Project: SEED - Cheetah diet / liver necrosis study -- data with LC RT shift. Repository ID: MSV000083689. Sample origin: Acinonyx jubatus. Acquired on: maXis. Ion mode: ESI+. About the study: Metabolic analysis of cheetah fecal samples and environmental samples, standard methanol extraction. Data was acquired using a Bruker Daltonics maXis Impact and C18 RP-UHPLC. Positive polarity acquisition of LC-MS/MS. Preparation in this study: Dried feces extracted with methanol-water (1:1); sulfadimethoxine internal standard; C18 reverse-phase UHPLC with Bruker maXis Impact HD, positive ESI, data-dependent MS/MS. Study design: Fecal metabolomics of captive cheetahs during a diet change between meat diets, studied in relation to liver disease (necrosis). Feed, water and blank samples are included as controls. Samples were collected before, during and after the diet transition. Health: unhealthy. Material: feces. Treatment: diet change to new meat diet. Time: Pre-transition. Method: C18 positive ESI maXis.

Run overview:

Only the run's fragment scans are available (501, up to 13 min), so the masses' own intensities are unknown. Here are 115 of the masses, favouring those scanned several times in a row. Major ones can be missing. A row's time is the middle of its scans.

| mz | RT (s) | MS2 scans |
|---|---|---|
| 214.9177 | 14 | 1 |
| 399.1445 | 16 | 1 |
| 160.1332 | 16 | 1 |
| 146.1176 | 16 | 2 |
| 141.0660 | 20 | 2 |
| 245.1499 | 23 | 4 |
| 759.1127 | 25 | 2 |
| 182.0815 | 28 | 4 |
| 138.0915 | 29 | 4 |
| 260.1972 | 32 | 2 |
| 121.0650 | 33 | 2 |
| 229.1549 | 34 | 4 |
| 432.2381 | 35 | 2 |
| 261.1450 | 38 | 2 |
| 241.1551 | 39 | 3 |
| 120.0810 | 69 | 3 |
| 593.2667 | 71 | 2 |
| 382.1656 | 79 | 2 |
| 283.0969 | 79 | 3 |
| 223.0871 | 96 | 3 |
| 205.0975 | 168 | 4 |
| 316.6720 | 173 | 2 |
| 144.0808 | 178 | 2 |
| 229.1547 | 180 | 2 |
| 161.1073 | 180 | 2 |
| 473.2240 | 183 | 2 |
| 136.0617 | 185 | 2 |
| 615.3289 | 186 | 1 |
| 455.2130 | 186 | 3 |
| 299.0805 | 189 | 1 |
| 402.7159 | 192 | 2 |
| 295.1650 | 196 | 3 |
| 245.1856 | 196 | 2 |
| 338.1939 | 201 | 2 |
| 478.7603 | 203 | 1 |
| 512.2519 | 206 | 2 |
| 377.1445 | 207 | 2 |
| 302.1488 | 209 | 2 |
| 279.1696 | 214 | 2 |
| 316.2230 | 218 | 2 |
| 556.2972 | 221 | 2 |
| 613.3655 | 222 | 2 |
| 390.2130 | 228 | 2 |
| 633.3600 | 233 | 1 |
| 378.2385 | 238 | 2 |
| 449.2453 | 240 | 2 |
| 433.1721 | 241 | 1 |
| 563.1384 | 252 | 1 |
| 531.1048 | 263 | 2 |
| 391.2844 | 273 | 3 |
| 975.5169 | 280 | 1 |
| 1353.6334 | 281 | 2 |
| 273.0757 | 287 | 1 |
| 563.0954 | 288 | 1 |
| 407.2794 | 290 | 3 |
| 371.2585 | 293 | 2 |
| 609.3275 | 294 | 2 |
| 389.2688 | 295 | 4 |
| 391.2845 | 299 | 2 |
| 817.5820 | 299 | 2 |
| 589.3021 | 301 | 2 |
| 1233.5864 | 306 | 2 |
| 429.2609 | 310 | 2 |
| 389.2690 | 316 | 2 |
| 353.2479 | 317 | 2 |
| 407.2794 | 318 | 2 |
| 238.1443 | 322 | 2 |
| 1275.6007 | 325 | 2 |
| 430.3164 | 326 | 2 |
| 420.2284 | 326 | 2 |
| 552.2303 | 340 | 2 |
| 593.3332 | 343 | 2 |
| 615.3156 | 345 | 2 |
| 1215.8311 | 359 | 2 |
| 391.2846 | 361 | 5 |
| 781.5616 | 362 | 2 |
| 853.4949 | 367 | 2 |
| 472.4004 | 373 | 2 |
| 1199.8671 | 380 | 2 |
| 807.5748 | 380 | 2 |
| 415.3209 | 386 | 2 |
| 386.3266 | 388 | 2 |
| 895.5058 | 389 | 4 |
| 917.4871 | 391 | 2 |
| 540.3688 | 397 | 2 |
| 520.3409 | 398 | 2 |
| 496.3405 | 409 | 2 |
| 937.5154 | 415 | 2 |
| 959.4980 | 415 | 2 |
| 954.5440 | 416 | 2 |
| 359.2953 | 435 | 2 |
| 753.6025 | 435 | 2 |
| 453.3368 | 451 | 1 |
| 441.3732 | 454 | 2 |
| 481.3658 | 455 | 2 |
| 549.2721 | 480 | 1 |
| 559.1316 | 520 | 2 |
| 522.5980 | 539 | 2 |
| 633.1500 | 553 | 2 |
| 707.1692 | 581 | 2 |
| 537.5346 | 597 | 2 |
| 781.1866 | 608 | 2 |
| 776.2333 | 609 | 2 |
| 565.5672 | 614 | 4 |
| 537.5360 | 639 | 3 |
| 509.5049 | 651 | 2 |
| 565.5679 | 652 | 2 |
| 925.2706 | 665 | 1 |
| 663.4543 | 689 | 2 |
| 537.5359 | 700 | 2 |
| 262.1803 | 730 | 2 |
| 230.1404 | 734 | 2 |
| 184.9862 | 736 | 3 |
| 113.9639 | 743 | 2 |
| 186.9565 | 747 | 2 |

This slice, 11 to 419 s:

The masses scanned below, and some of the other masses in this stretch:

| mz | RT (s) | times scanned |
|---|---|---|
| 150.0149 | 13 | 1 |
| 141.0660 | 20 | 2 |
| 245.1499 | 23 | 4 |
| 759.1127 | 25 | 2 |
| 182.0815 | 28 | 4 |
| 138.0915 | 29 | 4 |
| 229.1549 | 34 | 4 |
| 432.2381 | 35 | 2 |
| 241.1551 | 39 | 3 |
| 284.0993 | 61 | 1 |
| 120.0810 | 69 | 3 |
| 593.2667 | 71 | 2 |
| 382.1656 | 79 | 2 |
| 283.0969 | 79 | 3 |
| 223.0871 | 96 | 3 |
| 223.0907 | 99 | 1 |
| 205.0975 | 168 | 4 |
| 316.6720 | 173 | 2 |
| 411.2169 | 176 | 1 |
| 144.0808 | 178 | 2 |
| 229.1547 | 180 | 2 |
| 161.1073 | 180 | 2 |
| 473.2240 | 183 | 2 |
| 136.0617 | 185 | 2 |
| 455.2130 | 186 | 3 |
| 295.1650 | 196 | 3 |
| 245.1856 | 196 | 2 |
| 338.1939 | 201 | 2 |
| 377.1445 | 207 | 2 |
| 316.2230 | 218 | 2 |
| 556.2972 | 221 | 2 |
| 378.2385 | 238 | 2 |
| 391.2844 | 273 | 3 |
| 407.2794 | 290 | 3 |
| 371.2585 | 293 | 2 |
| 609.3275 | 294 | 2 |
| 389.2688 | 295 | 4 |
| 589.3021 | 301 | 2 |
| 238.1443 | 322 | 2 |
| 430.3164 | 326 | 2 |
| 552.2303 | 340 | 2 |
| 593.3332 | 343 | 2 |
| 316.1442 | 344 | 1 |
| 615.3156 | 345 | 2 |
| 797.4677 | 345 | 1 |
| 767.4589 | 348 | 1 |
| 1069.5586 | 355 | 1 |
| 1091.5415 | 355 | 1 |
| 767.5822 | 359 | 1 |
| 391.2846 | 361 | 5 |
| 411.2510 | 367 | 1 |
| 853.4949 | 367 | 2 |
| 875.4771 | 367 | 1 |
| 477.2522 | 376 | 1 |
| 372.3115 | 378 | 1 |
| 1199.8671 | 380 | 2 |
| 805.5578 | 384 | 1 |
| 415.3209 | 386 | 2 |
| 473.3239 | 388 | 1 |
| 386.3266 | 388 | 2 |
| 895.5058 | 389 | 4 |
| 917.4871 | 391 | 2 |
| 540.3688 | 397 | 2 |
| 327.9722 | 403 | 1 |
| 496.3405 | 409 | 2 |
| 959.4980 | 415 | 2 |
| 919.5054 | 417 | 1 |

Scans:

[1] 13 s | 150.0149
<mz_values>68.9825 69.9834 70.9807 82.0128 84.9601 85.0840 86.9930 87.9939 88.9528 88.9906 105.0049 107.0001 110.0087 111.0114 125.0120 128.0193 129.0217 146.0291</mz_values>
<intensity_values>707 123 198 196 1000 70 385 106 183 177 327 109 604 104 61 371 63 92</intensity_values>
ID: Probably not a sample metabolite as such: magnesium adduct ion, MgC4H7O3Na+.

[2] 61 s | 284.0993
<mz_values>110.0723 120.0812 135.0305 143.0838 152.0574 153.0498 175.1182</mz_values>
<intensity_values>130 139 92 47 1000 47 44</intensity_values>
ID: Ion C10H14N5O5+, likely [M+H]+ of C10H13N5O5; structure open.
Fragment ions:
- 110.0723 = C5H8N3+
- 120.0812 = C8H10N+
- 135.0305 = C5H3N4O+
- 152.0574 = C5H6N5O+
Possible structures for C10H13N5O5 [M+H]+ (probability):
- Crotonoside, Nc1nc(O)nc2c1ncn2C1OC(CO)C(O)C1O 22%
- something else 78%

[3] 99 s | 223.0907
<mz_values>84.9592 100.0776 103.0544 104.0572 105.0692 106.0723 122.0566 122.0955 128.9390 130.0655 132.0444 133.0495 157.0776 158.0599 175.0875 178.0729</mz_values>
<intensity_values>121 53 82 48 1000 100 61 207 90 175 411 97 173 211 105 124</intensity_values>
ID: Neutral losses: CH4S to 175.0875. Small ions: 130.0655 C9H8N+, 103.0544 C8H7+. Possible markers: 130.0655 (indole methylene).

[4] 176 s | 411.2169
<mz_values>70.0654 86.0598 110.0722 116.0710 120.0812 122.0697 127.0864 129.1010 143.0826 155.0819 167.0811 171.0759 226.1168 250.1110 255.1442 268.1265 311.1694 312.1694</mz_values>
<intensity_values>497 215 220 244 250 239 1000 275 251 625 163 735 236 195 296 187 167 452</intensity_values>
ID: Small ions: 155.0819 C7H11N2O2+, 127.0864 C6H11N2O+, 120.0812 C8H10N+, 116.0710 C5H10NO2+, 86.0598 C4H8NO+, 70.0654 C4H8N+. Possible markers: 120.0812 (phenylalanine immonium), 70.0654 (proline immonium).

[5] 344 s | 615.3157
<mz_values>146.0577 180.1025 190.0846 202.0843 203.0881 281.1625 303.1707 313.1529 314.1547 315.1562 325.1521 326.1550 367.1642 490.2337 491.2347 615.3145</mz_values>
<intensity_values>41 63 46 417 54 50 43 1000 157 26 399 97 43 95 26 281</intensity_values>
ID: [M+Na]+ of C33H44N4O6, probably Urobilinogen, CCC1=C(C)C(Cc2[nH]c(Cc3[nH]c(CC4NC(=O)C(C)=C4CC)c(C)c3CCC(=O)O)c(CCC(=O)O)c2C)NC1=O.
Fragment ions:
- 146.0577 = C7H9NNaO+
- 180.1025 = C10H14NO2+
- 190.0846 = C9H13NNaO2+
- 202.0843 = C10H13NNaO2+
- 281.1625 = C16H22N2NaO+
- 303.1707 = C17H23N2O3+
- 313.1529 = C16H22N2NaO3+
- 367.1642 = C19H24N2NaO4+
- 490.2337 = C28H32N3O5+
- 615.3145 = C33H44N4NaO6+ (precursor)
Possible structures for C33H44N4O6 [M+Na]+ (probability):
- Urobilinogen, CCC1=C(C)C(Cc2[nH]c(Cc3[nH]c(CC4NC(=O)C(C)=C4CC)c(C)c3CCC(=O)O)c(CCC(=O)O)c2C)NC1=O 72%
- CCC1=C(C)C(Cc2[nH]c(Cc3[nH]c(CC4NC(=O)C(CC)=C4C)c(C)c3CCC(=O)O)c(CCC(=O)O)c2C)NC1=O 8%
- something else 20%

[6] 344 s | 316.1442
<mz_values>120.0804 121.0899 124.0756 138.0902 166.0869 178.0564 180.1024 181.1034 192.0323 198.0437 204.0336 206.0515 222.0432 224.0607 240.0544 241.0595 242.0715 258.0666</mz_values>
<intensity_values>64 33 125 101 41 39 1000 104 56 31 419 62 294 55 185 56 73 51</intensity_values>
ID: Probably not a sample metabolite as such: calcium adduct ion, CaC13H26NO5+.

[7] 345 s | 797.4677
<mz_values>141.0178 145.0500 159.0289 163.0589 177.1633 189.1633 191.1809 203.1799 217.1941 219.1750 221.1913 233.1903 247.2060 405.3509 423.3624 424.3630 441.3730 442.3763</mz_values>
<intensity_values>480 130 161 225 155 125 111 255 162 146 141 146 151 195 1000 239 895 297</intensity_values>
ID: Tentatively Soyasaponin III, CC1(C)CC(O)C2(C)CCC3(C)C(=CCC4C5(C)CCC(OC6OC(C(=O)O)C(O)C(O)C6OC6OC(CO)C(O)C(O)C6O)C(C)(CO)C5CCC43C)C2C1 or a related isomer (C42H68O14, [M+H]+).
Fragment ions:
- 141.0178 = C6H5O4+
- 145.0500 = C6H9O4+
- 159.0289 = C6H7O5+
- 177.1633 = C13H21+
- 189.1633 = C14H21+
- 203.1799 = C15H23+
- 219.1750 = C15H23O+
- 233.1903 = C16H25O+
- 247.2060 = C17H27O+
- 405.3509 = C30H45+
- 423.3624 = C30H47O+
- 441.3730 = C30H49O2+

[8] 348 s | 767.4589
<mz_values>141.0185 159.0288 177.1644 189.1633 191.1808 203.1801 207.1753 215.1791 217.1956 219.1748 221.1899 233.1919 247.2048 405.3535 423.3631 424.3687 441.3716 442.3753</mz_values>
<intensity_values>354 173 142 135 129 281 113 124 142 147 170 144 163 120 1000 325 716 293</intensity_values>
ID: [M+H]+ of C41H66O13; probably Soyasaponin IV, CC1(C)CC(O)C2(C)CCC3(C)C(=CCC4C5(C)CCC(OC6OC(C(=O)O)C(O)C(O)C6OC6OCC(O)C(O)C6O)C(C)(CO)C5CCC43C)C2C1 or a near isomer.
Fragment ions:
- 141.0185 = C6H5O4+
- 159.0288 = C6H7O5+
- 177.1644 = C13H21+
- 189.1633 = C14H21+
- 203.1801 = C15H23+
- 207.1753 = C14H23O+
- 215.1791 = C16H23+
- 217.1956 = C16H25+
- 219.1748 = C15H23O+
- 221.1899 = C15H25O+
- 423.3631 = C30H47O+
- 441.3716 = C30H49O2+
Possible structures for C41H66O13 [M+H]+ (probability):
- Soyasaponin IV, CC1(C)CC(O)C2(C)CCC3(C)C(=CCC4C5(C)CCC(OC6OC(C(=O)O)C(O)C(O)C6OC6OCC(O)C(O)C6O)C(C)(CO)C5CCC43C)C2C1 31%
- CC1(C)CC(O)C2(C)CCC3(C)C(=CCC4C5(C)CCC(OC6OC(C(=O)O)C(O)C(O)C6OC6OC(CO)C(O)C6O)C(C)(CO)C5CCC43C)C2C1 5%
- something else 64%

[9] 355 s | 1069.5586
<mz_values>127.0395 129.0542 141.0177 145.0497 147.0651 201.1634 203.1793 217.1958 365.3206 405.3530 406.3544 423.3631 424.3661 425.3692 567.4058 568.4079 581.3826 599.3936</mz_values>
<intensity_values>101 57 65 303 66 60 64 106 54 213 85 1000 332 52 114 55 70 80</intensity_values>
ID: [M+H]+ of C54H84O21; probably Soyasaponin bg, CC1=C(O)C(=O)CC(OC2CC(C)(C)CC3C4=CCC5C6(C)CCC(OC7OC(C(=O)O)C(O)C(O)C7OC7OC(CO)C(O)C(O)C7OC7OC(C)C(O)C(O)C7O)C(C)(CO)C6CCC5(C)C4(C)CCC23C)O1 or a near isomer.
Fragment ions:
- 127.0395 = C6H7O3+
- 129.0542 = C6H9O3+
- 141.0177 = C6H5O4+
- 145.0497 = C6H9O4+
- 147.0651 = C6H11O4+
- 201.1634 = C15H21+
- 203.1793 = C15H23+
- 217.1958 = C16H25+
- 365.3206 = C27H41+
- 405.3530 = C30H45+
- 423.3631 = C30H47O+
- 599.3936 = C36H55O7+

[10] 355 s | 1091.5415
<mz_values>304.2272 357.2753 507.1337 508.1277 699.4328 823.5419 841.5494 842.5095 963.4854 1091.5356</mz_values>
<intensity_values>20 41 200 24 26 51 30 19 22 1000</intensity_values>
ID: Appears at about the same time as scan 9, and the two masses fit one molecule, C54H84O21, as [M+H]+ there and [M+Na]+ here. Tentatively Soyasaponin bg, CC1=C(O)C(=O)CC(OC2CC(C)(C)CC3C4=CCC5C6(C)CCC(OC7OC(C(=O)O)C(O)C(O)C7OC7OC(CO)C(O)C(O)C7OC7OC(C)C(O)C(O)C7O)C(C)(CO)C6CCC5(C)C4(C)CCC23C)O1 or a related isomer (C54H84O21, [M+Na]+).
Fragment ions:
- 699.4328 = C37H63O12+
- 841.5494 = C49H77O11+
- 1091.5356 = C54H84NaO21+ (precursor)

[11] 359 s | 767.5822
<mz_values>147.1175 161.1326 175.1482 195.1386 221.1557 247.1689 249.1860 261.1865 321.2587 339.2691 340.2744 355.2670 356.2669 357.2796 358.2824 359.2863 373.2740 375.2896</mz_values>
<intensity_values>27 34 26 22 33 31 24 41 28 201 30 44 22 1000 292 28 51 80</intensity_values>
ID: Ion C48H79O7+, likely [M+H]+ of C48H78O7; structure open.
Fragment ions:
- 339.2691 = C24H35O+
- 357.2796 = C24H37O2+
- 373.2740 = C24H37O3+
- 375.2896 = C24H39O3+
Possible structures for C48H78O7 [M+H]+ (probability):
- CC(CCC(=O)OC1CCC2(C)C(C1)CC(O)C1C2CCC2(C)C(C(C)CCC(=O)O)CCC12)C1CCC2C3C(O)CC4CC(O)CCC4(C)C3CCC12C 12%
- CC(CCC(=O)OC1CCC2(C)C(CCC3C2CC(O)C2(C)C(C(C)CCC(=O)O)CCC32)C1)C1CCC2C3CCC4CC(O)CCC4(C)C3CC(O)C12C 8%
- CC(CCC(=O)O)C1CCC2C3C(O)CC4CC(OC(=O)CCC(C)C5CCC6C7CCC8CC(O)CCC8(C)C7CC(O)C56C)CCC4(C)C3CCC12C 3%
- CC(CCC(=O)OC1CCC2(C)C(C1)CC(O)C1C2CCC2(C)C(C(C)CCC(=O)O)CCC12)C1CCC2C3CC(O)C4CC(O)CCC4(C)C3CCC12C 3%
- CC(CCC(=O)OC1CC2CC(O)CCC2(C)C2CCC3(C)C(C(C)CCC(=O)O)CCC3C12)C1CCC2C3C(O)CC4CC(O)CCC4(C)C3CCC12C 3%
- something else 71%

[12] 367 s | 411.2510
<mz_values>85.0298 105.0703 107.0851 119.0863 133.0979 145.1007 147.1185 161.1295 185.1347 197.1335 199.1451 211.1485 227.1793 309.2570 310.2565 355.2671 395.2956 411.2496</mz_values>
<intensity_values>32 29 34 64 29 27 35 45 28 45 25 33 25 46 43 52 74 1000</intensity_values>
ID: Ion formula probably C24H36NaO4+.
Fragment ions:
- 105.0703 = C8H9+
- 107.0851 = C8H11+
- 119.0863 = C9H11+
- 145.1007 = C11H13+
- 197.1335 = C15H17+
- 211.1485 = C16H19+
- 227.1793 = C17H23+
- 309.2570 = C23H33+
- 411.2496 = C24H36NaO4+ (precursor)

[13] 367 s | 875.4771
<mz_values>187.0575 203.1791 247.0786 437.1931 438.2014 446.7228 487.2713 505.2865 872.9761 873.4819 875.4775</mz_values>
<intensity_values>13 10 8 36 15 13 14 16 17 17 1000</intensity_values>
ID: Ion C45H72NaO15+, likely [M+Na]+ of C45H72O15; structure open. Another ion of the same compound would help confirm this.
Fragment ions:
- 187.0575 = C6H12NaO5+
- 203.1791 = C15H23+
- 247.0786 = C8H16NaO7+
- 437.1931 = C24H30NaO6+
- 438.2014 = C24H31NaO6+•
- 505.2865 = C21H45O13+
- 875.4775 = C45H72NaO15+ (precursor)

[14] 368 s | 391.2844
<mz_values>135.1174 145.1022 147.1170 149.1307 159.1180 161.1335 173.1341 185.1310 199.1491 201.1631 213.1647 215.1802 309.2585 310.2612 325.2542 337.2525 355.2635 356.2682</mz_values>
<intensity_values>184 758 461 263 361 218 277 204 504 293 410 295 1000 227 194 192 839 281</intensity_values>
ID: Ion C24H39O4+, likely [M+H]+ of C24H38O4; structure open.
Fragment ions:
- 135.1174 = C10H15+
- 145.1022 = C11H13+
- 147.1170 = C11H15+
- 159.1180 = C12H15+
- 161.1335 = C12H17+
- 199.1491 = C15H19+
- 201.1631 = C15H21+
- 213.1647 = C16H21+
- 215.1802 = C16H23+
- 309.2585 = C23H33+
- 337.2525 = C24H33O+ (loss of 3 H2O)
- 355.2635 = C24H35O2+ (loss of 2 H2O)

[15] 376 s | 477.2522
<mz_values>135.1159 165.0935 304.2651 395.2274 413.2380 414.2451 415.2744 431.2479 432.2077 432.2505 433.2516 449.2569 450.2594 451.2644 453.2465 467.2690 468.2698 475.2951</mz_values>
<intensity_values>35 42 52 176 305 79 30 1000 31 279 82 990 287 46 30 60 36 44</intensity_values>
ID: Neutral losses: CO to 449.2569, CH2O2 to 431.2479.

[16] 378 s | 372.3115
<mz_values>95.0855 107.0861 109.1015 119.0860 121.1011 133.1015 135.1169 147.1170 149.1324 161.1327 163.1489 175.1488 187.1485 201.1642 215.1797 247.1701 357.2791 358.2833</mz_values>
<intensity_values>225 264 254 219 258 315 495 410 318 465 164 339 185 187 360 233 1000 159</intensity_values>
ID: Composition C21H42NO4+; not identified further. This scan alone may not settle the call.
Fragment ions:
- 95.0855 = C7H11+
- 107.0861 = C8H11+
- 109.1015 = C8H13+
- 119.0860 = C9H11+
- 121.1011 = C9H13+
- 133.1015 = C10H13+
- 135.1169 = C10H15+
- 147.1170 = C11H15+
- 149.1324 = C11H17+
- 161.1327 = C12H17+
- 163.1489 = C12H19+
- 175.1488 = C13H19+
- 187.1485 = C14H19+
- 201.1642 = C15H21+

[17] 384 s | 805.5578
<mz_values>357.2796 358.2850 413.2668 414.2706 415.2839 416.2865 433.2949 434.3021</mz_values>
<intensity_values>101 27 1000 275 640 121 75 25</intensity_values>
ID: Tentatively CC(CCC(=O)O)C1CCC2C3C(O)CC4CC(OC(=O)CCC(C)C5CCC6C7C(O)CC8CC(O)CCC8(C)C7CC(O)C56C)CCC4(C)C3CCC12C or a related isomer (C48H78O8, [M+Na]+). Another ion of the same compound would help confirm this.
Fragment ions:
- 357.2796 = C24H37O2+
- 413.2668 = C24H38NaO4+
- 415.2839 = C26H39O4+
- 433.2949 = C26H41O5+

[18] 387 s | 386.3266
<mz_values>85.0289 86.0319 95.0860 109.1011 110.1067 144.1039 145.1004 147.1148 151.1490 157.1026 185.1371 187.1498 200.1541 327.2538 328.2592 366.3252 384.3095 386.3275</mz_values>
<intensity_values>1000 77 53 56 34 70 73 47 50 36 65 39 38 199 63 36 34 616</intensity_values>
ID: Ion formula probably C22H44NO4+. This scan alone may not settle the call.
Fragment ions:
- 85.0289 = C4H5O2+
- 95.0860 = C7H11+
- 109.1011 = C8H13+
- 145.1004 = C11H13+
- 151.1490 = C11H19+
- 327.2538 = C19H35O4+ (loss of C3H9N)
- 386.3275 = C22H44NO4+ (precursor)

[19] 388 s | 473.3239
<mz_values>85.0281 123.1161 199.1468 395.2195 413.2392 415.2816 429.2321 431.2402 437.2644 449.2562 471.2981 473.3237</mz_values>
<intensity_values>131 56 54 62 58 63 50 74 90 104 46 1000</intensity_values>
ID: Composition C27H46NaO5+; not identified further. This scan alone may not settle the call.

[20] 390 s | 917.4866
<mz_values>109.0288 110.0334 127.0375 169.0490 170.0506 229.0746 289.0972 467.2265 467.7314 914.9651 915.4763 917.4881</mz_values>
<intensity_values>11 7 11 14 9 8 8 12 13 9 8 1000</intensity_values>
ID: Ion formula probably C47H74NaO16+. This scan alone may not settle the call.
Fragment ions:
- 109.0288 = C6H5O2+
- 127.0375 = C4H8NaO3+
- 169.0490 = C8H9O4+
- 917.4881 = C47H74NaO16+ (precursor)

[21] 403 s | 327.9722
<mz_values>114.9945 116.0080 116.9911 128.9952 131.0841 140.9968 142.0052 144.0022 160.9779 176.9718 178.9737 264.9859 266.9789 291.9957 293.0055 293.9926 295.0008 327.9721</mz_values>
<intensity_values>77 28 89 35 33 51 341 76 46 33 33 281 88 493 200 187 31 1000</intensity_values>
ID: Ion C9H6Cl2F6NO+, likely [M+H]+ of C9H5Cl2F6NO; structure open.
Fragment ions:
- 114.9945 = C5H4ClO+
- 116.0080 = C2H5ClF2N+
- 142.0052 = C6H5ClNO+
- 176.9718 = C7HClF3+
- 264.9859 = C8H4ClF6O+ (loss of CH2ClN)
- 291.9957 = C9H5ClF6NO+ (loss of HCl)
- 327.9721 = C9H6Cl2F6NO+ (precursor)
Possible structures for C9H5Cl2F6NO [M+H]+ (probability):
- 2,5-dichloro-4-(1,1,2,3,3,3-hexafluoropropoxy)aniline, Nc1cc(Cl)c(OC(F)(F)C(F)C(F)(F)F)cc1Cl 48%
- Nc1c(Cl)cc(OC(F)(F)C(F)C(F)(F)F)cc1Cl (in silico) 3%
- something else 49%

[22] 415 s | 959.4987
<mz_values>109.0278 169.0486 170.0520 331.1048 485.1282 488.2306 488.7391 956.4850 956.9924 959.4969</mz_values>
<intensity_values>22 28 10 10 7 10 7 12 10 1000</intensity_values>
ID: Composition C49H76NaO17+; not identified further. Another ion of the same compound would help confirm this.

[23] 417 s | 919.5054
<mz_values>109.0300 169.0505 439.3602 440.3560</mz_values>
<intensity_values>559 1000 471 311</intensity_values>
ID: Composition C49H75O16+; not identified further. This scan alone may not settle the call.

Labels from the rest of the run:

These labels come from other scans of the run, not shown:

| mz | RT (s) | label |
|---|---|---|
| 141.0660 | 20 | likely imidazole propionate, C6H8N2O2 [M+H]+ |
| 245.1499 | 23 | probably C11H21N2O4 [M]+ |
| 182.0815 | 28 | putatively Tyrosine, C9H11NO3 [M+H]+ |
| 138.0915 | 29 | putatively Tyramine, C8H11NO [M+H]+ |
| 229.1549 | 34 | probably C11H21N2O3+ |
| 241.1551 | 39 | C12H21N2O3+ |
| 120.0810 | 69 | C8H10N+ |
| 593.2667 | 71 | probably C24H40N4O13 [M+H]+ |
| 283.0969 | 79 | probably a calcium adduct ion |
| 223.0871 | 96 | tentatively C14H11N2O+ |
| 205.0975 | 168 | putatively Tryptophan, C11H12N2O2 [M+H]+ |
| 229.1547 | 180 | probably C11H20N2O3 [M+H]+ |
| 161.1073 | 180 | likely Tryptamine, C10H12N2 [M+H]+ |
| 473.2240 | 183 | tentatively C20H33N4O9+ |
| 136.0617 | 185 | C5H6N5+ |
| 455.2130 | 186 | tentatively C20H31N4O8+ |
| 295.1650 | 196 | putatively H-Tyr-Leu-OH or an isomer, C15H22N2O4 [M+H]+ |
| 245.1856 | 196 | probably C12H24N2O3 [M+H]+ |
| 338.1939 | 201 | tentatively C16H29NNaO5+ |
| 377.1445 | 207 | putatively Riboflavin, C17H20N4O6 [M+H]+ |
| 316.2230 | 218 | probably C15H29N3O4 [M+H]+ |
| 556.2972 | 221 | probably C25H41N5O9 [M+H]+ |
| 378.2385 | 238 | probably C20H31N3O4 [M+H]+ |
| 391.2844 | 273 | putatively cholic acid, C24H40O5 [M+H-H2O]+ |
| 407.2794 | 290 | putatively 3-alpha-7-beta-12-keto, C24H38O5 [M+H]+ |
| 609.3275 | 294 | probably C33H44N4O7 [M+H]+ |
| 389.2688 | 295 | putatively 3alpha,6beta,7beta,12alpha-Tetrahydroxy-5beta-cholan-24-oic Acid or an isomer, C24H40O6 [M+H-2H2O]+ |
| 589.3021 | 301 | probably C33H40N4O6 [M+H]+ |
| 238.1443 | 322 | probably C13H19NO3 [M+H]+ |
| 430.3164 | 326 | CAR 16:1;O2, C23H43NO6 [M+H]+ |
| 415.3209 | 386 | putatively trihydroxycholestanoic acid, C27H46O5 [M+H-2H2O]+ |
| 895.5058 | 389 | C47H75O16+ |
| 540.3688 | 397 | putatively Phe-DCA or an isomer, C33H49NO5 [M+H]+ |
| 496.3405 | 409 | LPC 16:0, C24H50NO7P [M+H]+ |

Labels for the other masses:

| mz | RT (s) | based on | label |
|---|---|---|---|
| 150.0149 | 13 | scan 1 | probably a magnesium adduct ion |
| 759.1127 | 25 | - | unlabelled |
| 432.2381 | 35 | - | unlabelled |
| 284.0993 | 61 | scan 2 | probably C10H13N5O5 [M+H]+ |
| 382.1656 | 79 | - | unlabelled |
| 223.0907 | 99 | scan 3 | unlabelled |
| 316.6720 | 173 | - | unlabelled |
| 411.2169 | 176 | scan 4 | unlabelled |
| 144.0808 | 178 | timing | probably [M+H-NH3]+ of the molecule that gives 161.1073 (likely Tryptamine) |
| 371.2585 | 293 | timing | probably [M+H-2H2O]+ of the molecule that gives 407.2794 (putatively 3-alpha-7-beta-12-keto) |
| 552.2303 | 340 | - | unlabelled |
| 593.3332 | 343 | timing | probably [M+H]+ of the molecule that gives 615.3156 (likely Urobilinogen) |
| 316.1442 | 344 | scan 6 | probably a calcium adduct ion |
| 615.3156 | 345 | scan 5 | likely Urobilinogen, C33H44N4O6 [M+Na]+ |
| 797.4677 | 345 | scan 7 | tentatively Soyasaponin III or an isomer, C42H68O14 [M+H]+ |
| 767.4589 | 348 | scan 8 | likely Soyasaponin IV or an isomer, C41H66O13 [M+H]+ |
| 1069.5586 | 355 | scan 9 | likely Soyasaponin bg or an isomer, C54H84O21 [M+H]+ |
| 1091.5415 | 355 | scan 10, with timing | probably [M+Na]+ of the molecule that gives 1069.5586 (likely Soyasaponin bg or an isomer) |
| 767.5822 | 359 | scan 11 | probably C48H78O7 [M+H]+ |
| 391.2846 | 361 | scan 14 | probably C24H38O4 [M+H]+ |
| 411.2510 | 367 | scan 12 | tentatively C24H36NaO4+ |
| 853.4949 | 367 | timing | probably [M+H]+ of the molecule that gives 875.4771 (C45H72O15) |
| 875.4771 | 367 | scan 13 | probably C45H72O15 [M+Na]+ |
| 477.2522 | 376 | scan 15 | unlabelled |
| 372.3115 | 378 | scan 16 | probably C21H42NO4+ |
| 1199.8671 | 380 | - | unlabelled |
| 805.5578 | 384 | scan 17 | tentatively CC(CCC(=O)O)C1CCC2C3C(O)CC4CC(OC(=O)CCC(C)C5CCC6C7C(O)CC8CC(O)CCC8(C)C7CC(O)C56C)CCC4(C)C3CCC12C or an isomer, C48H78O8 [M+Na]+ |
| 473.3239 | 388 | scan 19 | probably C27H46NaO5+ |
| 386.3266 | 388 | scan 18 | tentatively C22H44NO4+ |
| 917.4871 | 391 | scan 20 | tentatively C47H74NaO16+ |
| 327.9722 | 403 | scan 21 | probably C9H5Cl2F6NO [M+H]+ |
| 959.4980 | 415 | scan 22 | probably C49H76NaO17+ |
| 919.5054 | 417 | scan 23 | probably C49H75O16+ |

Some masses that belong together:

- At 180 s, 2 masses probably come from one molecule, likely Tryptamine (C10H12N2): 161.1073 [M+H]+ and 144.0808 [M+H-NH3]+.
- At 290 s, 2 masses probably come from one molecule, putatively 3-alpha-7-beta-12-keto (C24H38O5): 407.2794 [M+H]+ and 371.2585 [M+H-2H2O]+.
- At 345 s, 2 masses probably come from one molecule, likely Urobilinogen (C33H44N4O6): 615.3156 [M+Na]+ and 593.3332 [M+H]+.
- At 355 s, 2 masses probably come from one molecule, likely Soyasaponin bg or an isomer (C54H84O21): 1069.5586 [M+H]+ and 1091.5415 [M+Na]+.
- At 367 s, 2 masses probably come from one molecule, C45H72O15: 875.4771 [M+Na]+ and 853.4949 [M+H]+.